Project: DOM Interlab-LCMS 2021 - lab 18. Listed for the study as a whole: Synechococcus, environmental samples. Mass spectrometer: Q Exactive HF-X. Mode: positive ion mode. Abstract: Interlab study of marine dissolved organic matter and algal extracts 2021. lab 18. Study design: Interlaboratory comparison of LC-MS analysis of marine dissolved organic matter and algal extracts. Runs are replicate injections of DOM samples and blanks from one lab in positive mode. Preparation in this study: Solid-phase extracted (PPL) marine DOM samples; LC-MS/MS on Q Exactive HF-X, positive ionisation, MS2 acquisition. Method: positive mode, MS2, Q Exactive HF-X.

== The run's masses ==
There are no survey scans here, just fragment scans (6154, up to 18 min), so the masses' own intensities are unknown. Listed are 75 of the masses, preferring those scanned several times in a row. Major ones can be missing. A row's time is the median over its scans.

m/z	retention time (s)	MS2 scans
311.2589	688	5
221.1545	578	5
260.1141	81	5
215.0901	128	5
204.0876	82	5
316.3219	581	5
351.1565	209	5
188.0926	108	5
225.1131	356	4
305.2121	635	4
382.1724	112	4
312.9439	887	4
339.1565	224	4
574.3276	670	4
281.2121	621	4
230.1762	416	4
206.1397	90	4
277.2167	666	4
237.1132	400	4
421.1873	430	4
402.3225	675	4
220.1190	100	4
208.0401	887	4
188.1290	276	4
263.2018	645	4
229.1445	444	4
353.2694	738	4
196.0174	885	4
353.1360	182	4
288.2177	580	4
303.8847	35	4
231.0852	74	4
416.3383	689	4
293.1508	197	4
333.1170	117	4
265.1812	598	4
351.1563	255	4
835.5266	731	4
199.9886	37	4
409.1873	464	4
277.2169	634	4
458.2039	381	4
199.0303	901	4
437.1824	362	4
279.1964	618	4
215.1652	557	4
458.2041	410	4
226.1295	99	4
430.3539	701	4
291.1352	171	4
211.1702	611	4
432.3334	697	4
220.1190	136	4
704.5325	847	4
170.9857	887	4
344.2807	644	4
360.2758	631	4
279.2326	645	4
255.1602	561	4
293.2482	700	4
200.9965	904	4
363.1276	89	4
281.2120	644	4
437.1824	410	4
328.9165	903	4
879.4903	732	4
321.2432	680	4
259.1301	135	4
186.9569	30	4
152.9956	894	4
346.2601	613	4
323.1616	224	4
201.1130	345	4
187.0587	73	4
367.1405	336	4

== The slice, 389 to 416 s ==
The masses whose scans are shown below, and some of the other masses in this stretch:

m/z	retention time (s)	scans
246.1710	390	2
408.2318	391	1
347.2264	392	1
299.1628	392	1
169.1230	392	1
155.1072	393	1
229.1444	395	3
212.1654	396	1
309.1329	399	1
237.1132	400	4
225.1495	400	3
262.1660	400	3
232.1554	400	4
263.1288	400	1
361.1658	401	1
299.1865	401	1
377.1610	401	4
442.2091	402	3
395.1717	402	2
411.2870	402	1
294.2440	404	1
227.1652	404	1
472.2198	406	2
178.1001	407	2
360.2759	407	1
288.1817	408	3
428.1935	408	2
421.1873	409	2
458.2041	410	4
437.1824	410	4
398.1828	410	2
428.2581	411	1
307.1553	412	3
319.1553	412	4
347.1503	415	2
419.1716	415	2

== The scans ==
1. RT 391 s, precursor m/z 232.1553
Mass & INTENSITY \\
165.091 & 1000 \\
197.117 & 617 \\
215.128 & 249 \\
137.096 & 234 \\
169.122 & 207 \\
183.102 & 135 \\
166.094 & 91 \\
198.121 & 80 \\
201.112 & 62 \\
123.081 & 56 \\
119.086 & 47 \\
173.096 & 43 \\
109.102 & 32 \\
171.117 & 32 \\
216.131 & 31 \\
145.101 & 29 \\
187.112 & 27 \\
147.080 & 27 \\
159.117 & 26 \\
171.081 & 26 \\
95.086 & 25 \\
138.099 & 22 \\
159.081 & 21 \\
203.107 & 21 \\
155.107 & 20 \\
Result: Ion formula C11H22NO4+; adduct and structure open. Confidence 1.00.
Annotated peaks: 119.086 C9H11+; 123.081 C8H11O+; 137.096 C9H13O+; 165.091 C10H13O2+; 169.122 C10H17O2+ (loss of CH5NO2); 183.102 C10H15O3+; 197.117 C11H17O3+ (loss of H2O + NH3); 201.112 C10H17O4+ (loss of CH5N); 215.128 C11H19O4+ (loss of NH3)

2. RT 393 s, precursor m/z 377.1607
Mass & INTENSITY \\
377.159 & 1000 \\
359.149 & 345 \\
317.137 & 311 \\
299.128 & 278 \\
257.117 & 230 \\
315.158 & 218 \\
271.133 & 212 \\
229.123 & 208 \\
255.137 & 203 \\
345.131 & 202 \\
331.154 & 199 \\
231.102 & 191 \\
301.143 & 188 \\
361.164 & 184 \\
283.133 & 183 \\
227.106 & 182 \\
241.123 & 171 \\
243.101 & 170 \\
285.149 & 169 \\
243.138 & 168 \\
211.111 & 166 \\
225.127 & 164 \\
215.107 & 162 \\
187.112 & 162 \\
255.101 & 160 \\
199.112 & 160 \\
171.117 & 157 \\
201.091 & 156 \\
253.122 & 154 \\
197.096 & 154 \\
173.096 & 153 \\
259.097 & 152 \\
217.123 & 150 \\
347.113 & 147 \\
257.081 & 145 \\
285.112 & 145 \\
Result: Ion formula C20H25O7+; adduct and structure open. Confidence 0.99.
Annotated peaks: 171.117 C13H15+; 173.096 C12H13O+; 187.112 C13H15O+ (loss of C7H10O6); 197.096 C14H13O+ (loss of C6H12O6); 199.112 C14H15O+ (loss of C6H10O6); 201.091 C13H13O2+ (loss of C7H12O5); 211.111 C15H15O+ (loss of C5H10O6); 215.107 C14H15O2+ (loss of C6H10O5); 217.123 C14H17O2+ (loss of C6H8O5); 225.127 C16H17O+ (loss of C4H8O6); 227.106 C15H15O2+ (loss of C5H10O5); 229.123 C15H17O2+ (loss of C5H8O5); 231.102 C14H15O3+ (loss of C6H10O4); 241.123 C16H17O2+ (loss of C4H8O5); 243.101 C15H15O3+ (loss of C5H10O4); 243.138 C16H19O2+ (loss of C4H6O5); 253.122 C17H17O2+ (loss of C3H8O5); 255.101 C16H15O3+ (loss of C4H10O4); 255.137 C17H19O2+ (loss of C3H6O5); 257.081 C15H13O4+ (loss of C5H12O3); 257.117 C16H17O3+ (loss of C4H8O4); 259.097 C15H15O4+ (loss of C5H10O3); 271.133 C17H19O3+ (loss of C3H6O4); 283.133 C18H19O3+ (loss of C2H6O4); 285.112 C17H17O4+ (loss of C3H8O3); 285.149 C18H21O3+ (loss of C2H4O4); 299.128 C18H19O4+ (loss of C2H6O3); 301.143 C18H21O4+ (loss of C2H4O3); 315.158 C19H23O4+ (loss of CH2O3); 317.137 C18H21O5+ (loss of C2H4O2); 331.154 C19H23O5+ (loss of CH2O2); 347.113 C18H19O7+ (loss of C2H6); 359.149 C20H23O6+ (loss of H2O); 377.159 precursor

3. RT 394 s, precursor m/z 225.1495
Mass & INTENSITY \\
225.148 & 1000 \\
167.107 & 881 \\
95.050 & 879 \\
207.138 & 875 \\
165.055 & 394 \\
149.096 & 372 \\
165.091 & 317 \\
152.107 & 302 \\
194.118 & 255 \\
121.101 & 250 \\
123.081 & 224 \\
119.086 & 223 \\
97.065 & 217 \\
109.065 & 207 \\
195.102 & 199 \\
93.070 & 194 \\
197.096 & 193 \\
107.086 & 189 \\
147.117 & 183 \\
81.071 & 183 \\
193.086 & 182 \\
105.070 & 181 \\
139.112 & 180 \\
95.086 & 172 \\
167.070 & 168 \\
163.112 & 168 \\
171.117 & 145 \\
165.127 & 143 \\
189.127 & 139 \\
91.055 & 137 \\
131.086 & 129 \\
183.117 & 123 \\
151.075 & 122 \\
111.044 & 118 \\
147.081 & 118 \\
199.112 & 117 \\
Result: Ion formula C13H21O3+; adduct and structure open. Confidence 1.00.
Annotated peaks: 81.071 C6H9+ (loss of C7H12O3); 91.055 C7H7+ (loss of C6H14O3); 93.070 C7H9+ (loss of C6H12O3); 95.050 C6H7O+ (loss of C7H14O2); 95.086 C7H11+ (loss of C6H10O3); 97.065 C6H9O+ (loss of C7H12O2); 105.070 C8H9+ (loss of C5H12O3); 107.086 C8H11+ (loss of C5H10O3); 109.065 C7H9O+ (loss of C6H12O2); 111.044 C6H7O2+ (loss of C7H14O); 119.086 C9H11+ (loss of C4H10O3); 123.081 C8H11O+ (loss of C5H10O2); 131.086 C10H11+; 139.112 C9H15O+ (loss of C4H6O2); 147.081 C10H11O+; 147.117 C11H15+ (loss of C2H6O3); 149.096 C10H13O+ (loss of C3H8O2); 151.075 C9H11O2+ (loss of C4H10O); 163.112 C11H15O+ (loss of C2H6O2); 165.091 C10H13O2+ (loss of C3H8O); 165.127 C11H17O+ (loss of C2H4O2); 167.070 C9H11O3+ (loss of C4H10); 167.107 C10H15O2+ (loss of C3H6O); 171.117 C13H15+ (loss of 3 H2O); 189.127 C13H17O+ (loss of 2 H2O); 195.102 C11H15O3+ (loss of C2H6); 207.138 C13H19O2+ (loss of H2O); 225.148 precursor

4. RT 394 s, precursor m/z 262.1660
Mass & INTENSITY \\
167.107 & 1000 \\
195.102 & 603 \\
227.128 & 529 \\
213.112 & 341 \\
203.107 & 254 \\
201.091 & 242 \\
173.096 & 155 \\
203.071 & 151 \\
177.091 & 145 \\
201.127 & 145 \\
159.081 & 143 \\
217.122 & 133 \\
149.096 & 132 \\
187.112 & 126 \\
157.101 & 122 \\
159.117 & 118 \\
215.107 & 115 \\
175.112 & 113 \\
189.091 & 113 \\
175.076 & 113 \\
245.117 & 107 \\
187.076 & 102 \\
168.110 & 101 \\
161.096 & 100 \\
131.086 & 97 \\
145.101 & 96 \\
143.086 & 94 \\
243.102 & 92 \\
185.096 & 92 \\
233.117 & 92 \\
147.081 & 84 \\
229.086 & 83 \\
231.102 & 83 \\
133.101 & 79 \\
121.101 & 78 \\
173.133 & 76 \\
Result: C12H24NO5+; most likely C12H20O5 as [M+NH4]+. No structure assigned. Confidence 1.00.
Annotated peaks: 131.086 C10H11+; 133.101 C10H13+; 143.086 C11H11+; 145.101 C11H13+; 147.081 C10H11O+; 149.096 C10H13O+; 159.081 C11H11O+; 161.096 C11H13O+; 167.107 C10H15O2+; 173.096 C12H13O+; 177.091 C11H13O2+; 195.102 C11H15O3+; 213.112 C11H17O4+; 227.128 C12H19O4+ (loss of H2O + NH3)

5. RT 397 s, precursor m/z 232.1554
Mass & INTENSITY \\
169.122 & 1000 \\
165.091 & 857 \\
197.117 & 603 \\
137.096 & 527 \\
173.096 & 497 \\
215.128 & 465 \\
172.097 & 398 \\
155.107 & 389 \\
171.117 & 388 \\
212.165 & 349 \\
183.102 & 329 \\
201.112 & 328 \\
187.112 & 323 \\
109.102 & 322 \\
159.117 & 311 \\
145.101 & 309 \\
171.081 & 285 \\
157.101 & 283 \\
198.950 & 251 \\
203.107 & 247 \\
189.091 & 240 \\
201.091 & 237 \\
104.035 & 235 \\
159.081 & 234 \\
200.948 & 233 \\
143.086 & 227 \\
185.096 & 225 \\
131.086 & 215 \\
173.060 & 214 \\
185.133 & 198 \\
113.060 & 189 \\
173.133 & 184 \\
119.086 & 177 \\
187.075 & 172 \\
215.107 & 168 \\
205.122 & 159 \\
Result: Ion formula C11H22NO4+; adduct and structure open. Confidence 0.97.
Annotated peaks: 109.102 C8H13+ (loss of C3H9NO4); 113.060 C6H9O2+ (loss of C5H13NO2); 119.086 C9H11+; 131.086 C10H11+; 137.096 C9H13O+; 143.086 C11H11+; 155.107 C9H15O2+ (loss of C2H7NO2); 165.091 C10H13O2+; 169.122 C10H17O2+ (loss of CH5NO2); 172.097 C8H14NO3+ (loss of C3H8O); 183.102 C10H15O3+; 197.117 C11H17O3+ (loss of H2O + NH3); 201.112 C10H17O4+ (loss of CH5N); 215.128 C11H19O4+ (loss of NH3)

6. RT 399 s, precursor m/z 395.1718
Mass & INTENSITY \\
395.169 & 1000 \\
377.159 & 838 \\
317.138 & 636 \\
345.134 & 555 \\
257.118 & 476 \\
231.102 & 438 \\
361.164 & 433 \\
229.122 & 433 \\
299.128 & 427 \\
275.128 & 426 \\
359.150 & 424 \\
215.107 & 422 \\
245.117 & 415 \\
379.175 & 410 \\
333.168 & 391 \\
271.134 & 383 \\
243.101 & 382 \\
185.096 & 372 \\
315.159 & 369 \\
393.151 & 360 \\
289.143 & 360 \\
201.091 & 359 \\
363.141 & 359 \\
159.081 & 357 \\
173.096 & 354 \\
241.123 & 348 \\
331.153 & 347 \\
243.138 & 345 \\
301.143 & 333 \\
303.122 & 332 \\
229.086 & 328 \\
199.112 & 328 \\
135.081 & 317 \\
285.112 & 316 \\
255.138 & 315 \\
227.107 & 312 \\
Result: C20H27O8+; most likely C20H26O8 as [M+H]+. No structure assigned. Confidence 0.92.
Annotated peaks: 135.081 C9H11O+; 159.081 C11H11O+; 173.096 C12H13O+; 185.096 C13H13O+; 199.112 C14H15O+ (loss of C6H12O7); 201.091 C13H13O2+ (loss of C7H14O6); 215.107 C14H15O2+ (loss of C6H12O6); 227.107 C15H15O2+ (loss of C5H12O6); 229.086 C14H13O3+ (loss of C6H14O5); 229.122 C15H17O2+ (loss of C5H10O6); 231.102 C14H15O3+ (loss of C6H12O5); 241.123 C16H17O2+ (loss of C4H10O6); 243.101 C15H15O3+ (loss of C5H12O5); 243.138 C16H19O2+ (loss of C4H8O6); 245.117 C15H17O3+ (loss of C5H10O5); 255.138 C17H19O2+ (loss of C3H8O6); 257.118 C16H17O3+ (loss of C4H10O5); 271.134 C17H19O3+ (loss of C3H8O5); 275.128 C16H19O4+ (loss of C4H8O4); 285.112 C17H17O4+; 289.143 C17H21O4+ (loss of C3H6O4); 299.128 C18H19O4+; 301.143 C18H21O4+ (loss of C2H6O4); 303.122 C17H19O5+ (loss of C3H8O3); 315.159 C19H23O4+ (loss of CH4O4); 317.138 C18H21O5+ (loss of C2H6O3); 331.153 C19H23O5+ (loss of CH2O2 + H2O); 345.134 C19H21O6+; 359.150 C20H23O6+ (loss of 2 H2O); 377.159 C20H25O7+ (loss of H2O); 395.169 precursor

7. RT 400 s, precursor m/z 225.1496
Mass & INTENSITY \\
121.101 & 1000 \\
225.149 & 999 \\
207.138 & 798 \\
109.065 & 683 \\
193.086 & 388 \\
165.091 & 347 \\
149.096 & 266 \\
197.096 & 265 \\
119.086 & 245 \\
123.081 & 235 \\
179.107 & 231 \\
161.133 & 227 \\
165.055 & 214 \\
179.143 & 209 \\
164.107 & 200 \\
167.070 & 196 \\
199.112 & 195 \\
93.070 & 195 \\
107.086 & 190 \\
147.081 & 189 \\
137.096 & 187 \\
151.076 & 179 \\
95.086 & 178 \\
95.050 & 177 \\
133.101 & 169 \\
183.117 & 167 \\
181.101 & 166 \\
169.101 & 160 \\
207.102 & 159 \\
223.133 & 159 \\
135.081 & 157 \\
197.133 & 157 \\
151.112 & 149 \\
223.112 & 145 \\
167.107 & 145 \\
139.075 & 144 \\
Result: Ion formula C13H21O3+; adduct and structure open. Confidence 1.00.
Annotated peaks: 93.070 C7H9+ (loss of C6H12O3); 95.050 C6H7O+ (loss of C7H14O2); 95.086 C7H11+ (loss of C6H10O3); 107.086 C8H11+ (loss of C5H10O3); 109.065 C7H9O+ (loss of C6H12O2); 119.086 C9H11+ (loss of C4H10O3); 123.081 C8H11O+ (loss of C5H10O2); 133.101 C10H13+ (loss of C3H8O3); 135.081 C9H11O+ (loss of C4H10O2); 137.096 C9H13O+ (loss of C4H8O2); 139.075 C8H11O2+ (loss of C5H10O); 147.081 C10H11O+; 149.096 C10H13O+ (loss of C3H8O2); 151.076 C9H11O2+ (loss of C4H10O); 151.112 C10H15O+ (loss of C3H6O2); 161.133 C12H17+ (loss of CH2O2 + H2O); 165.091 C10H13O2+ (loss of C3H8O); 167.070 C9H11O3+ (loss of C4H10); 167.107 C10H15O2+ (loss of C3H6O); 179.107 C11H15O2+ (loss of C2H6O); 179.143 C12H19O+ (loss of CH2O2); 207.138 C13H19O2+ (loss of H2O); 225.149 precursor

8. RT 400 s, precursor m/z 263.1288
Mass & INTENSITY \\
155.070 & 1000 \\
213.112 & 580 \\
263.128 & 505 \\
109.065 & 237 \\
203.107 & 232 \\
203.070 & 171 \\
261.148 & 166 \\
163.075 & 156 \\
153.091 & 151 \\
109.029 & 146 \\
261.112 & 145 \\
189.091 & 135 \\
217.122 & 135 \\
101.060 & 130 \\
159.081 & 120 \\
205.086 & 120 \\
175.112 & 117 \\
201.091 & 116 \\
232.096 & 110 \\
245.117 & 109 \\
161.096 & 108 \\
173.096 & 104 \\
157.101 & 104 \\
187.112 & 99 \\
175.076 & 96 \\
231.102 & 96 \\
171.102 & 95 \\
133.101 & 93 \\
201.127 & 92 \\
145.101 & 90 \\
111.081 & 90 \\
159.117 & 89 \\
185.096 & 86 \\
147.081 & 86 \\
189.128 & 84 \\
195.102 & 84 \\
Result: Ion formula C15H19O4+; adduct and structure open. Confidence 1.00.
Annotated peaks: 101.060 C5H9O2+ (loss of C10H10O2); 109.029 C6H5O2+ (loss of C9H14O2); 109.065 C7H9O+ (loss of C8H10O3); 111.081 C7H11O+ (loss of C8H8O3); 133.101 C10H13+ (loss of C5H6O4); 145.101 C11H13+ (loss of C4H6O4); 147.081 C10H11O+ (loss of C5H8O3); 153.091 C9H13O2+ (loss of C6H6O2); 155.070 C8H11O3+ (loss of C7H8O); 157.101 C12H13+ (loss of C3H6O4); 159.081 C11H11O+ (loss of C4H8O3); 159.117 C12H15+ (loss of C3H4O4); 161.096 C11H13O+ (loss of C4H6O3); 163.075 C10H11O2+ (loss of C5H8O2); 171.102 C9H15O3+ (loss of C6H4O); 173.096 C12H13O+ (loss of C3H6O3); 175.076 C11H11O2+ (loss of C4H8O2); 175.112 C12H15O+ (loss of C3H4O3); 185.096 C13H13O+ (loss of C2H6O3); 187.112 C13H15O+ (loss of C2H4O3); 189.091 C12H13O2+ (loss of C3H6O2); 189.128 C13H17O+ (loss of C2H2O3); 195.102 C11H15O3+ (loss of C4H4O); 201.091 C13H13O2+ (loss of C2H6O2); 201.127 C14H17O+ (loss of CH2O3); 203.070 C12H11O3+ (loss of C3H8O); 203.107 C13H15O2+ (loss of C2H4O2); 205.086 C12H13O3+ (loss of C3H6O); 213.112 C11H17O4+ (loss of C4H2); 217.122 C14H17O2+ (loss of CH2O2); 231.102 C14H15O3+ (loss of CH4O); 245.117 C15H17O3+ (loss of H2O); 263.128 precursor

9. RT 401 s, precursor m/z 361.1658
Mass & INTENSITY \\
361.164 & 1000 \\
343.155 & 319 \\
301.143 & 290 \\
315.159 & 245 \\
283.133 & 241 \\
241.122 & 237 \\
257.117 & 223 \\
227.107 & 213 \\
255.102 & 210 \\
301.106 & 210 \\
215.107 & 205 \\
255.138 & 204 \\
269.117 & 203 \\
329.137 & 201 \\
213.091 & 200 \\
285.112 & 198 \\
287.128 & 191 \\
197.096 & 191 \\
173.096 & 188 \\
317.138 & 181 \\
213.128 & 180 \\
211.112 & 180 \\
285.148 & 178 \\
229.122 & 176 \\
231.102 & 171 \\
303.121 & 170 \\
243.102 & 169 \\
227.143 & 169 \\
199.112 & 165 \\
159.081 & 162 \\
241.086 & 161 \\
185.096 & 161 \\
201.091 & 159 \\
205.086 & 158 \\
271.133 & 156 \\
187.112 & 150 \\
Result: Ion formula C20H25O6+; adduct and structure open. Confidence 1.00.
Annotated peaks: 159.081 C11H11O+; 173.096 C12H13O+ (loss of C8H12O5); 185.096 C13H13O+ (loss of C7H12O5); 187.112 C13H15O+ (loss of C7H10O5); 197.096 C14H13O+ (loss of C6H12O5); 199.112 C14H15O+ (loss of C6H10O5); 201.091 C13H13O2+ (loss of C7H12O4); 205.086 C12H13O3+ (loss of C8H12O3); 211.112 C15H15O+ (loss of C5H10O5); 213.091 C14H13O2+ (loss of C6H12O4); 213.128 C15H17O+ (loss of C5H8O5); 215.107 C14H15O2+ (loss of C6H10O4); 227.107 C15H15O2+ (loss of C5H10O4); 227.143 C16H19O+ (loss of C4H6O5); 229.122 C15H17O2+ (loss of C5H8O4); 231.102 C14H15O3+ (loss of C6H10O3); 241.086 C15H13O3+ (loss of C5H12O3); 241.122 C16H17O2+ (loss of C4H8O4); 243.102 C15H15O3+ (loss of C5H10O3); 255.102 C16H15O3+ (loss of C4H10O3); 255.138 C17H19O2+ (loss of C3H6O4); 257.117 C16H17O3+ (loss of C4H8O3); 269.117 C17H17O3+ (loss of C3H8O3); 271.133 C17H19O3+ (loss of C3H6O3); 283.133 C18H19O3+ (loss of C2H6O3); 285.112 C17H17O4+ (loss of C3H8O2); 285.148 C18H21O3+ (loss of C2H4O3); 287.128 C17H19O4+ (loss of C3H6O2); 301.143 C18H21O4+ (loss of C2H4O2); 315.159 C19H23O4+ (loss of CH2O2); 317.138 C18H21O5+ (loss of C2H4O); 343.155 C20H23O5+ (loss of H2O); 361.164 precursor

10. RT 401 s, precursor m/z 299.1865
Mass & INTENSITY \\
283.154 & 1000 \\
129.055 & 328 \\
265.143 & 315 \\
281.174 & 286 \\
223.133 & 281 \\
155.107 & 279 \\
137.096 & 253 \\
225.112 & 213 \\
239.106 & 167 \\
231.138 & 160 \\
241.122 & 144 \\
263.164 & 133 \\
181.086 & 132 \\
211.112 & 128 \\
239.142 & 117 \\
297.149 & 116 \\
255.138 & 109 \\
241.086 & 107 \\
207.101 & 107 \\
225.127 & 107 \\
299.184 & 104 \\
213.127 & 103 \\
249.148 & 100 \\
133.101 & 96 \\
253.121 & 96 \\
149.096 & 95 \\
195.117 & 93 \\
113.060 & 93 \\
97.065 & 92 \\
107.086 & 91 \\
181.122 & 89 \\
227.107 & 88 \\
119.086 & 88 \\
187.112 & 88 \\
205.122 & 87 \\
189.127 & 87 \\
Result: C16H27O5+; most likely C16H26O5 as [M+H]+. No structure assigned. Confidence 0.78.
Annotated peaks: 97.065 C6H9O+; 107.086 C8H11+ (loss of C8H16O5); 113.060 C6H9O2+ (loss of C10H18O3); 119.086 C9H11+ (loss of C7H16O5); 129.055 C6H9O3+ (loss of C10H18O2); 133.101 C10H13+ (loss of C6H14O5); 137.096 C9H13O+ (loss of C7H14O4); 149.096 C10H13O+ (loss of C6H14O4); 155.107 C9H15O2+ (loss of C7H12O3); 181.086 C10H13O3+ (loss of C6H14O2); 181.122 C11H17O2+ (loss of C5H10O3); 187.112 C13H15O+; 189.127 C13H17O+; 195.117 C15H15+; 205.122 C13H17O2+; 211.112 C15H15O+; 213.127 C15H17O+; 223.133 C13H19O3+ (loss of C3H8O2); 225.112 C12H17O4+ (loss of C4H10O); 231.138 C15H19O2+; 249.148 C15H21O3+; 263.164 C16H23O3+ (loss of 2 H2O); 265.143 C15H21O4+; 281.174 C16H25O4+ (loss of H2O); 283.154 C15H23O5+ (loss of CH4); 299.184 precursor

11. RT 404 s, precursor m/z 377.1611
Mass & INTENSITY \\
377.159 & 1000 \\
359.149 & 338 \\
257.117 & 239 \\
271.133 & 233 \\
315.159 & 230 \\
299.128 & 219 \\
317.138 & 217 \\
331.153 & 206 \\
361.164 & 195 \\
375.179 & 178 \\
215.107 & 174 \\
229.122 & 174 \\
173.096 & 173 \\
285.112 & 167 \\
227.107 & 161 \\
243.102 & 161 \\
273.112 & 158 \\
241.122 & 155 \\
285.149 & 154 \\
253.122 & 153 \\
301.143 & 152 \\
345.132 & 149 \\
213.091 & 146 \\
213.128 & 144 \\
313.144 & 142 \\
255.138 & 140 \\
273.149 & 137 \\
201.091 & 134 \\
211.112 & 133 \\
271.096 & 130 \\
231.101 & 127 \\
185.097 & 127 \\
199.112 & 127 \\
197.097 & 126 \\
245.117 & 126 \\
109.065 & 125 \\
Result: Ion formula C20H25O7+; adduct and structure open. Confidence 1.00.
Annotated peaks: 109.065 C7H9O+; 173.096 C12H13O+; 185.097 C13H13O+ (loss of C7H12O6); 197.097 C14H13O+ (loss of C6H12O6); 199.112 C14H15O+ (loss of C6H10O6); 201.091 C13H13O2+ (loss of C7H12O5); 211.112 C15H15O+ (loss of C5H10O6); 213.091 C14H13O2+ (loss of C6H12O5); 213.128 C15H17O+ (loss of C5H8O6); 215.107 C14H15O2+ (loss of C6H10O5); 227.107 C15H15O2+ (loss of C5H10O5); 229.122 C15H17O2+ (loss of C5H8O5); 231.101 C14H15O3+ (loss of C6H10O4); 241.122 C16H17O2+ (loss of C4H8O5); 243.102 C15H15O3+ (loss of C5H10O4); 245.117 C15H17O3+ (loss of C5H8O4); 253.122 C17H17O2+ (loss of C3H8O5); 255.138 C17H19O2+ (loss of C3H6O5); 257.117 C16H17O3+ (loss of C4H8O4); 271.096 C16H15O4+ (loss of C4H10O3); 271.133 C17H19O3+ (loss of C3H6O4); 273.112 C16H17O4+ (loss of C4H8O3); 273.149 C17H21O3+ (loss of C3H4O4); 285.112 C17H17O4+ (loss of C3H8O3); 285.149 C18H21O3+ (loss of C2H4O4); 299.128 C18H19O4+ (loss of C2H6O3); 301.143 C18H21O4+ (loss of C2H4O3); 313.144 C19H21O4+ (loss of CH2O2 + H2O); 315.159 C19H23O4+ (loss of CH2O3); 317.138 C18H21O5+ (loss of C2H4O2); 331.153 C19H23O5+ (loss of CH2O2); 359.149 C20H23O6+ (loss of H2O); 377.159 precursor

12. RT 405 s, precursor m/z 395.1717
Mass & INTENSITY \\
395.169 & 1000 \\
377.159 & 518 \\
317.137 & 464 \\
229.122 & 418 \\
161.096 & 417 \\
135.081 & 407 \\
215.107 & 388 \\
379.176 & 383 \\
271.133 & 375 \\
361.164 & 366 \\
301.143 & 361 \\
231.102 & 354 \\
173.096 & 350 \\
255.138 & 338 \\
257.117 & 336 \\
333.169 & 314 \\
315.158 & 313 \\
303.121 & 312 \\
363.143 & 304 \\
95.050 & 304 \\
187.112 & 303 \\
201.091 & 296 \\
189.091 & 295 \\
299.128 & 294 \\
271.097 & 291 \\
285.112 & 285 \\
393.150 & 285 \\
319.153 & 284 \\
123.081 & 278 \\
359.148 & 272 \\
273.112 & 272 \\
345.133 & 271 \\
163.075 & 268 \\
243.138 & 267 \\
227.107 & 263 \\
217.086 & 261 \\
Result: Ion formula C20H27O8+; adduct and structure open. Confidence 0.96.
Annotated peaks: 95.050 C6H7O+; 123.081 C8H11O+; 135.081 C9H11O+; 161.096 C11H13O+; 163.075 C10H11O2+; 173.096 C12H13O+; 187.112 C13H15O+; 189.091 C12H13O2+; 201.091 C13H13O2+ (loss of C7H14O6); 215.107 C14H15O2+ (loss of C6H12O6); 217.086 C13H13O3+ (loss of C7H14O5); 227.107 C15H15O2+ (loss of C5H12O6); 229.122 C15H17O2+ (loss of C5H10O6); 231.102 C14H15O3+ (loss of C6H12O5); 243.138 C16H19O2+ (loss of C4H8O6); 255.138 C17H19O2+ (loss of C3H8O6); 257.117 C16H17O3+ (loss of C4H10O5); 271.133 C17H19O3+ (loss of C3H8O5); 273.112 C16H17O4+ (loss of C4H10O4); 285.112 C17H17O4+; 299.128 C18H19O4+; 301.143 C18H21O4+ (loss of C2H6O4); 315.158 C19H23O4+ (loss of CH4O4); 317.137 C18H21O5+ (loss of C2H6O3); 319.153 C18H23O5+ (loss of C2H4O3); 333.169 C19H25O5+ (loss of CH2O3); 345.133 C19H21O6+; 359.148 C20H23O6+ (loss of 2 H2O); 363.143 C19H23O7+ (loss of CH4O); 377.159 C20H25O7+ (loss of H2O); 395.169 precursor

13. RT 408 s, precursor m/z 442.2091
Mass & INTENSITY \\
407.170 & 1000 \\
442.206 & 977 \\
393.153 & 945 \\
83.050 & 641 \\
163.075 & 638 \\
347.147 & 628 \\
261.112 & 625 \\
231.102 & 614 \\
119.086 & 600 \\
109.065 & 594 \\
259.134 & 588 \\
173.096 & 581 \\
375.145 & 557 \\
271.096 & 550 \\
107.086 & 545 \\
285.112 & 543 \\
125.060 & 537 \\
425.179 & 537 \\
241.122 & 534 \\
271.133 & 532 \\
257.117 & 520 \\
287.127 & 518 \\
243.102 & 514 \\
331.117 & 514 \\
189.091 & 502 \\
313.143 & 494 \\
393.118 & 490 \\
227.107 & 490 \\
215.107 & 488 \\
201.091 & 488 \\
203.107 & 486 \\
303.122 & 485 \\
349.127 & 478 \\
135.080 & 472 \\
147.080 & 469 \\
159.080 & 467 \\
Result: Ion formula probably C21H32NO9+. Confidence 0.55.
Annotated peaks: 83.050 C5H7O+; 107.086 C8H11+; 109.065 C7H9O+; 119.086 C9H11+; 125.060 C7H9O2+; 135.080 C9H11O+; 147.080 C10H11O+; 159.080 C11H11O+; 163.075 C10H11O2+; 173.096 C12H13O+; 189.091 C12H13O2+; 201.091 C13H13O2+; 203.107 C13H15O2+; 215.107 C14H15O2+; 227.107 C15H15O2+; 231.102 C14H15O3+; 241.122 C16H17O2+; 243.102 C15H15O3+; 259.134 C16H19O3+ (loss of C5H13NO6); 261.112 C15H17O4+ (loss of C6H15NO5); 313.143 C19H21O4+; 331.117 C18H19O6+; 349.127 C18H21O7+; 375.145 C20H23O7+; 393.153 C20H25O8+; 407.170 C21H27O8+ (loss of H2O + NH3); 442.206 precursor

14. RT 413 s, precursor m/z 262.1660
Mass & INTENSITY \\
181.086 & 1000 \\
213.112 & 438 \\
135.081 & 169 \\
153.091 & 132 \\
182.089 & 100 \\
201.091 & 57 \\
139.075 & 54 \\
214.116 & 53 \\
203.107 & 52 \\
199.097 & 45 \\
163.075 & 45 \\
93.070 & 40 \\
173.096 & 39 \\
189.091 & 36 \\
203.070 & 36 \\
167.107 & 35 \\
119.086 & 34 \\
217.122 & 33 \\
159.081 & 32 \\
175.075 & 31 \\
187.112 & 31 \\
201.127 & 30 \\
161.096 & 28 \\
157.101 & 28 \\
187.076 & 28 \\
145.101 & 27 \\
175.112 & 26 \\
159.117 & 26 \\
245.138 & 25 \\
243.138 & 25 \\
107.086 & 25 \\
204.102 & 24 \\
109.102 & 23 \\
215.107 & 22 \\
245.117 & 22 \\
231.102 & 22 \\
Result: C12H24NO5+; most likely C12H20O5 as [M+NH4]+. No structure assigned. Confidence 0.99.
Annotated peaks: 93.070 C7H9+; 135.081 C9H11O+; 139.075 C8H11O2+; 153.091 C9H13O2+; 163.075 C10H11O2+; 181.086 C10H13O3+; 199.097 C10H15O4+; 213.112 C11H17O4+

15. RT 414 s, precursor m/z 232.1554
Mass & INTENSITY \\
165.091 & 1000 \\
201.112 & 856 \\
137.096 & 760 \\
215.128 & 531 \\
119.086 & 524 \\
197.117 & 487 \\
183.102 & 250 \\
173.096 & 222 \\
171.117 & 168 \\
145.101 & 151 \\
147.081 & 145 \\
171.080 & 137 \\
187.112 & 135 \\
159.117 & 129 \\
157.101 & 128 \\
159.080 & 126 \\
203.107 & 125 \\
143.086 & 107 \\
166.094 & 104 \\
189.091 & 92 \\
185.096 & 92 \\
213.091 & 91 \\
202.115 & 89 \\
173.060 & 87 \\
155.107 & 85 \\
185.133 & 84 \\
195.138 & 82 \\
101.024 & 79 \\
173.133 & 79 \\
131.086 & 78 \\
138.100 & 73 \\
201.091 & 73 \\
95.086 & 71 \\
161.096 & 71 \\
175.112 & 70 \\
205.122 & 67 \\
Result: C11H22NO4+; most likely C11H18O4 as [M+NH4]+. No structure assigned. Confidence 0.93.
Annotated peaks: 95.086 C7H11+ (loss of C4H11NO4); 101.024 C4H5O3+ (loss of C7H17NO); 119.086 C9H11+; 131.086 C10H11+; 137.096 C9H13O+; 143.086 C11H11+; 147.081 C10H11O+; 155.107 C9H15O2+ (loss of C2H7NO2); 161.096 C11H13O+; 165.091 C10H13O2+; 183.102 C10H15O3+; 197.117 C11H17O3+ (loss of H2O + NH3); 201.112 C10H17O4+ (loss of CH5N); 215.128 C11H19O4+ (loss of NH3)

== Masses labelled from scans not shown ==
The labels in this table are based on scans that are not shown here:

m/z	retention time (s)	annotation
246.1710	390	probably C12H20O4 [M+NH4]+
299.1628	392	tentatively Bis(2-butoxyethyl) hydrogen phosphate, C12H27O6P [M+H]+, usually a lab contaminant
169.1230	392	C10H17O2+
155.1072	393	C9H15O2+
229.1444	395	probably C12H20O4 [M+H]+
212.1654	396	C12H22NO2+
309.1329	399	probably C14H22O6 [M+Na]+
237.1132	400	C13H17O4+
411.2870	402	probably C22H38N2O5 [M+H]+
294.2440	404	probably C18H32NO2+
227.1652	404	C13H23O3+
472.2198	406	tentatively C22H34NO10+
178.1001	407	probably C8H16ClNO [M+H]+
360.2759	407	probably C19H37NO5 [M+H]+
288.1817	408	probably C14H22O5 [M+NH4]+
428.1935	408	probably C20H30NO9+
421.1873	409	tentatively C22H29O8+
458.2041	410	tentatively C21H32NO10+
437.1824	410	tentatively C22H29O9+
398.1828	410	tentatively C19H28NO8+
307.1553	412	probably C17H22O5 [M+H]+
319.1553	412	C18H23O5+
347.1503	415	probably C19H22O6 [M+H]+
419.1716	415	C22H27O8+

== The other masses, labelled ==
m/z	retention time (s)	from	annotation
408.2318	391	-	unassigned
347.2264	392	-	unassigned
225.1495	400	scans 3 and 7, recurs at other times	C13H21O3+ (perhaps background, or a peak's tail)
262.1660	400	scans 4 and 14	probably C12H20O5 [M+NH4]+
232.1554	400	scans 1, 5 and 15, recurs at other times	probably C11H18O4 [M+NH4]+ (perhaps background, or a peak's tail)
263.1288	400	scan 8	C15H19O4+
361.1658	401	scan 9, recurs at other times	C20H25O6+ (perhaps background, or a peak's tail)
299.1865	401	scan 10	probably C16H26O5 [M+H]+
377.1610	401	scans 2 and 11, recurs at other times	C20H25O7+ (perhaps background, or a peak's tail)
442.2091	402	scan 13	tentatively C21H32NO9+
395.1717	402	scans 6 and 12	probably C20H26O8 [M+H]+
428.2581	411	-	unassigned